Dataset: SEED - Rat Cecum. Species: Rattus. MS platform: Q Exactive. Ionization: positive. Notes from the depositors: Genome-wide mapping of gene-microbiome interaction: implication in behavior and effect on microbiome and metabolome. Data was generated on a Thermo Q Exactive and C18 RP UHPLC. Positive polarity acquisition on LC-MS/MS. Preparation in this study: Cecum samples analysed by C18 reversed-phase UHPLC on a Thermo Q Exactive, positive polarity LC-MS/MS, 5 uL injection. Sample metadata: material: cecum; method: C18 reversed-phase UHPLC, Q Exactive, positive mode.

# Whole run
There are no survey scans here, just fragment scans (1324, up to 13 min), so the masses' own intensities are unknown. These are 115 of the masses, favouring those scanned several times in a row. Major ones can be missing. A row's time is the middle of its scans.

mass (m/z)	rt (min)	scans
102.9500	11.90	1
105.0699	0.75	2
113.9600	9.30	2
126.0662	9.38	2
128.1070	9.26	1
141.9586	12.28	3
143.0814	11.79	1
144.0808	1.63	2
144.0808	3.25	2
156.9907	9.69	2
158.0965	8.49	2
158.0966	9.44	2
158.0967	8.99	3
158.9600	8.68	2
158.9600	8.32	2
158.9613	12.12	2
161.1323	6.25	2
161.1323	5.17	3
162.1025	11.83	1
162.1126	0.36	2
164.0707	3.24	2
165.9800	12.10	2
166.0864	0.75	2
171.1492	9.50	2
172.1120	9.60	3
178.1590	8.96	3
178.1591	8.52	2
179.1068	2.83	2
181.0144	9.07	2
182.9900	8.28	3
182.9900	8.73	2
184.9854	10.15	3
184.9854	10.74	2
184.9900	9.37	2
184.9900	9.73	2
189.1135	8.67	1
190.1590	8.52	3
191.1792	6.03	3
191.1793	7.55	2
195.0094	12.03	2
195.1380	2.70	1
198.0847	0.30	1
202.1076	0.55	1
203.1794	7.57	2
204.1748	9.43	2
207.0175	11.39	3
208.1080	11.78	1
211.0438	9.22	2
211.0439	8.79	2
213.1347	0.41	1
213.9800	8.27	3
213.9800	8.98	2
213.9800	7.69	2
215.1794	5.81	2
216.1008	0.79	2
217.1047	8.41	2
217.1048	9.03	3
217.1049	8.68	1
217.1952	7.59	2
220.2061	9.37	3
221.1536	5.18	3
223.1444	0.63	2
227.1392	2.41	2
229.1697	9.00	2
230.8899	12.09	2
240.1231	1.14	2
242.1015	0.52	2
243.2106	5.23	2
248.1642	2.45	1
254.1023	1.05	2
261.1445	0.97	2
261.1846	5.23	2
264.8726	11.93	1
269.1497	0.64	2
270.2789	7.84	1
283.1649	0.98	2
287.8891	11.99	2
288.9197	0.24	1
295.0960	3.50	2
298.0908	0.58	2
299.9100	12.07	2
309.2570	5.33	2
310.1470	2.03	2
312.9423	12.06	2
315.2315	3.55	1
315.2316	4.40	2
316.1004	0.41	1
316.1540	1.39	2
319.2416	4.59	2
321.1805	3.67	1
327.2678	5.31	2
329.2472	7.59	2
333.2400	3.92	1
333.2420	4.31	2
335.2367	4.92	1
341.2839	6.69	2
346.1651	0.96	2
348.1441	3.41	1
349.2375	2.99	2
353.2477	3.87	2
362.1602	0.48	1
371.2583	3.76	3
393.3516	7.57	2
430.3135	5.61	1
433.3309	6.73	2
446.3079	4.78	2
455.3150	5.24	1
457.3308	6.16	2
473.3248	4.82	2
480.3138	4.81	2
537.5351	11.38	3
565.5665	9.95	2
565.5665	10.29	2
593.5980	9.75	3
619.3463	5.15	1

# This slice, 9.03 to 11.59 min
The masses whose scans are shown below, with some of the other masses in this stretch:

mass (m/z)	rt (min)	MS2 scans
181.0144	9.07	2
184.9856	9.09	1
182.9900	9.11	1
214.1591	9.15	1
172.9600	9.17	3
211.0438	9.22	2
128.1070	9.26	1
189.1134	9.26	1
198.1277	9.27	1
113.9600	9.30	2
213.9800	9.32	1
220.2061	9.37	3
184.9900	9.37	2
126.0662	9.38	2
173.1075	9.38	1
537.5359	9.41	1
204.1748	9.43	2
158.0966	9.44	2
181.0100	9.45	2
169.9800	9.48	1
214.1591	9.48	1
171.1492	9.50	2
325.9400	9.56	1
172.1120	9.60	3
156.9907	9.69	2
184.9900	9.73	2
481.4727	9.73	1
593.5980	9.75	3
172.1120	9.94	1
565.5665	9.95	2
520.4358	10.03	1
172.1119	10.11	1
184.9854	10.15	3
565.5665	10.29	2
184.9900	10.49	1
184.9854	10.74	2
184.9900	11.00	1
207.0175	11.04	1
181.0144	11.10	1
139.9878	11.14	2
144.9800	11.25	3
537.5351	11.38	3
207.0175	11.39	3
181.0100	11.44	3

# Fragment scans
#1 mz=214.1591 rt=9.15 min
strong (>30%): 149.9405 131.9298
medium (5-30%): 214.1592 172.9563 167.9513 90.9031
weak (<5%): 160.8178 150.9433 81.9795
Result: Reads as inorganic or metal-containing ion. Estimated probability 0.80.

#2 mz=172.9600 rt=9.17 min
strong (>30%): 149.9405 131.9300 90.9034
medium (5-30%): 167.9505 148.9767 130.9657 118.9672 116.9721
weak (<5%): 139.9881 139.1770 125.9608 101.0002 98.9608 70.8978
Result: Reads as inorganic or metal-containing ion. Estimated probability 0.80.

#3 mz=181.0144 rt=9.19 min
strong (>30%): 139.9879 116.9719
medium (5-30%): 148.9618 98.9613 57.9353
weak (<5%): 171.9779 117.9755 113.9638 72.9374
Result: Reads as inorganic or metal-containing ion. Estimated probability 0.80.

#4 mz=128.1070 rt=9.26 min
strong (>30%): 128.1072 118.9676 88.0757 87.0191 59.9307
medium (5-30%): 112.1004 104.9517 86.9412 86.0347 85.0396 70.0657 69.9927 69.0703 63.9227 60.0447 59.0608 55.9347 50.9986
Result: Best ion formula, uncertain: C7H14NO+.

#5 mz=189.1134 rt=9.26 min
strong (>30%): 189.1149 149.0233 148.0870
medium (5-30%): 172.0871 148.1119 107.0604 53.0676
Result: Composition C10H13N4+; not identified further.

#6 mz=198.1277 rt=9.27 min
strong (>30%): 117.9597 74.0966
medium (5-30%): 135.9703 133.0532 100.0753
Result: Best ion formula, uncertain: C14H16N+. Much of the strong signal is not assigned to this ion.

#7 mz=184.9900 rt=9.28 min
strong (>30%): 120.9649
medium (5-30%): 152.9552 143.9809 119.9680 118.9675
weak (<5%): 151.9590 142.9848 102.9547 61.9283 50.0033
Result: Reads as inorganic or metal-containing ion. Estimated probability 0.80.

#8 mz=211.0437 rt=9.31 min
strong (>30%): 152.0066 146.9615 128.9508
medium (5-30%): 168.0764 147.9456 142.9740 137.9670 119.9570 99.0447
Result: Reads as inorganic or metal-containing ion. Estimated probability 0.80.

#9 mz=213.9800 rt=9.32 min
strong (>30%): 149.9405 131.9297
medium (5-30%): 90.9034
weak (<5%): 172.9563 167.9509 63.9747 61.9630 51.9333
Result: Reads as inorganic or metal-containing ion. Estimated probability 0.80.

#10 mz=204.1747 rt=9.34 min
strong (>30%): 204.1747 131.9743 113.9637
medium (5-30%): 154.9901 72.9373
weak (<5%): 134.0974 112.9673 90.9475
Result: Best ion formula, uncertain: C14H22N+. This scan alone may not settle the call. Much of the strong signal is not assigned to this ion.

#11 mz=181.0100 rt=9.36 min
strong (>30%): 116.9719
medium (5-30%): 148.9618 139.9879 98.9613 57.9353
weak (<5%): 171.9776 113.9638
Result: Reads as inorganic or metal-containing ion. Estimated probability 0.80.

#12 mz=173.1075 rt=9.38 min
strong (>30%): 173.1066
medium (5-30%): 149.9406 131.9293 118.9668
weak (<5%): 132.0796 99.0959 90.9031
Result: Reads as inorganic or metal-containing ion. Estimated probability 0.80.

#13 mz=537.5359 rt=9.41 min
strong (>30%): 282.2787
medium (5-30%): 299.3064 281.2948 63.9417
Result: Likely N-[2-(hexadecanoylamino)ethyl]hexadecanamide, CCCCCCCCCCCCCCCC(=O)NCCNC(=O)CCCCCCCCCCCCCCC or a close isomer (C34H68N2O2, [M+H]+). Estimated probability 0.73. Class: Fatty Acyls.
Assigned peaks: m/z 299.3064 C18H39N2O+; m/z 282.2787 C18H36NO+; m/z 281.2948 C18H37N2+

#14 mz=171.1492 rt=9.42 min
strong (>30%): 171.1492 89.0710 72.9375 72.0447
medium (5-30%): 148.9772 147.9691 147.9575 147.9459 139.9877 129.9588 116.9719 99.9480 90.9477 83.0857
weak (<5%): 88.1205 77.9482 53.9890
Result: Ion C9H19N2O+, likely [M+H]+ of C9H18N2O; structure open. This scan alone may not settle the call. Estimated probability 0.89.
Assigned peaks: m/z 171.1492 precursor; m/z 89.0710 C3H9N2O+; m/z 83.0857 C6H11+; m/z 72.0447 C3H6NO+
Candidates for C9H18N2O [M+H]+, with the chance of each: 3-Cyclohexyl-1,1-dimethylurea, CN(C)C(=O)NC1CCCCC1 (21%); something else (79%)

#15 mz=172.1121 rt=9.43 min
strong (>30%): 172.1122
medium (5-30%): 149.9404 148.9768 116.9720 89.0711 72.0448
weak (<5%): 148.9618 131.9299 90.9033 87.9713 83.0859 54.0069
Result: Best ion formula, uncertain: C12H14N+. Another ion of the same compound would help confirm this.

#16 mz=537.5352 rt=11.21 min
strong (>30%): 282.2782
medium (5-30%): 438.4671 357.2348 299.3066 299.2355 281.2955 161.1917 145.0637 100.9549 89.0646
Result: Likely N-[2-(hexadecanoylamino)ethyl]hexadecanamide, CCCCCCCCCCCCCCCC(=O)NCCNC(=O)CCCCCCCCCCCCCCC or a close isomer (C34H68N2O2, [M+H]+). Estimated probability 0.70. Class: Fatty Acyls.
Assigned peaks: m/z 438.4671 C29H60NO+; m/z 299.3066 C18H39N2O+; m/z 282.2782 C18H36NO+; m/z 281.2955 C18H37N2+

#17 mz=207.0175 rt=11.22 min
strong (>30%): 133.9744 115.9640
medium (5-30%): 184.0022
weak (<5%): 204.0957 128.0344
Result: Reads as inorganic or metal-containing ion. Estimated probability 0.80.

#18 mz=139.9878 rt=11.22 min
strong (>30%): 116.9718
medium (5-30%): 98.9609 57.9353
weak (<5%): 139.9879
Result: Reads as inorganic or metal-containing ion. Estimated probability 0.80.

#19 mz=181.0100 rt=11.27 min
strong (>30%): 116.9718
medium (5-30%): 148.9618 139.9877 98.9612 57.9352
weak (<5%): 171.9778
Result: Reads as inorganic or metal-containing ion. Estimated probability 0.80.

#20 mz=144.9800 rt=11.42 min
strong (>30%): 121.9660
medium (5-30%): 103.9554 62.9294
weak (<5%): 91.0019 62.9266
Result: Reads as inorganic or metal-containing ion. Estimated probability 0.80.

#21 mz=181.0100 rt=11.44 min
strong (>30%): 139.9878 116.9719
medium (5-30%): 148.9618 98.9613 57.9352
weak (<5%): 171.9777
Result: Reads as inorganic or metal-containing ion. Estimated probability 0.80.

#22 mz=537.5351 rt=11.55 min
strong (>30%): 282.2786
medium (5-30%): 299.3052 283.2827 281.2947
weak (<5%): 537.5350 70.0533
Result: Tentatively N-[2-(hexadecanoylamino)ethyl]hexadecanamide, CCCCCCCCCCCCCCCC(=O)NCCNC(=O)CCCCCCCCCCCCCCC or a related isomer (C34H68N2O2, [M+H]+). Estimated probability 0.68. Class: Fatty Acyls.
Assigned peaks: m/z 537.5350 precursor; m/z 299.3052 C18H39N2O+; m/z 282.2786 C18H36NO+; m/z 281.2947 C18H37N2+

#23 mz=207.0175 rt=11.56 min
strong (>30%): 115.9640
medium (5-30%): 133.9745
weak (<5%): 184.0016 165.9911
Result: Reads as inorganic or metal-containing ion. Estimated probability 0.80.

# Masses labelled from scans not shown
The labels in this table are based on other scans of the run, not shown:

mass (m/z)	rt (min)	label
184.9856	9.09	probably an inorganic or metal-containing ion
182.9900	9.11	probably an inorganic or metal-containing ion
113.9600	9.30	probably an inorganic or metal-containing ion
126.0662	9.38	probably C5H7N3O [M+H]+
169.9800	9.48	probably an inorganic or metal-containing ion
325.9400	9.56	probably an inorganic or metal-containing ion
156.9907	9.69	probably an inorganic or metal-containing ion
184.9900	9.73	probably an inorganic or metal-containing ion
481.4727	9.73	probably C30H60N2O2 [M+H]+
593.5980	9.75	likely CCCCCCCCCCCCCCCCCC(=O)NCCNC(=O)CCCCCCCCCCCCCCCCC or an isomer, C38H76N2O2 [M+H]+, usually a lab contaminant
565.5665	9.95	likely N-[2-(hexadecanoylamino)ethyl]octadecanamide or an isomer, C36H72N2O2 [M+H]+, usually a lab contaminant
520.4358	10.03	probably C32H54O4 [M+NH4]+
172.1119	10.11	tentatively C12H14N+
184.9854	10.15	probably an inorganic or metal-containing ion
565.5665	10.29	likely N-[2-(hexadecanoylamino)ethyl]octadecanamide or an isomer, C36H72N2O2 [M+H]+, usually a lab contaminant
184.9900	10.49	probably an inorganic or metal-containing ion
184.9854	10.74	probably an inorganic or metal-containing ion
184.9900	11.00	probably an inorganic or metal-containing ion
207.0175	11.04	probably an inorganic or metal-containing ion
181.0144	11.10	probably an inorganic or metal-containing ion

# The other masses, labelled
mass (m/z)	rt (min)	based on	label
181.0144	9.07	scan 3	probably an inorganic or metal-containing ion
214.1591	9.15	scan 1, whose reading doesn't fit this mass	unknown
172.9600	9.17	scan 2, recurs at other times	probably an inorganic or metal-containing ion (perhaps background, or a peak's tail)
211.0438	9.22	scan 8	probably an inorganic or metal-containing ion
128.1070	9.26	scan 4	tentatively C7H14NO+
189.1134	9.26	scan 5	probably C10H13N4+
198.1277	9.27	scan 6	tentatively C14H16N+ (the spectrum may be mixed)
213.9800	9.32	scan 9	probably an inorganic or metal-containing ion
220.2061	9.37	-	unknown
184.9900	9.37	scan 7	probably an inorganic or metal-containing ion
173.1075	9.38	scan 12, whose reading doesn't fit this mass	unknown
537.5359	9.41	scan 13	likely N-[2-(hexadecanoylamino)ethyl]hexadecanamide or an isomer, C34H68N2O2 [M+H]+, usually a lab contaminant
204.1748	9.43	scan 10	tentatively C14H22N+ (the spectrum may be mixed)
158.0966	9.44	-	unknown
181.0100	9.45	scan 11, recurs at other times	probably an inorganic or metal-containing ion (perhaps background, or a peak's tail)
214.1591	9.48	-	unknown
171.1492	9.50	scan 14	probably C9H18N2O [M+H]+
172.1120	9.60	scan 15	tentatively C12H14N+
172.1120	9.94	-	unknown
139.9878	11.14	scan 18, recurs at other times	probably an inorganic or metal-containing ion (perhaps background, or a peak's tail)
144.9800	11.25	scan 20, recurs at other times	probably an inorganic or metal-containing ion (perhaps background, or a peak's tail)
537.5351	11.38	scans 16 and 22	likely N-[2-(hexadecanoylamino)ethyl]hexadecanamide or an isomer, C34H68N2O2 [M+H]+, usually a lab contaminant
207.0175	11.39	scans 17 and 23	probably an inorganic or metal-containing ion
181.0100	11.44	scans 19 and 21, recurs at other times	probably an inorganic or metal-containing ion (perhaps background, or a peak's tail)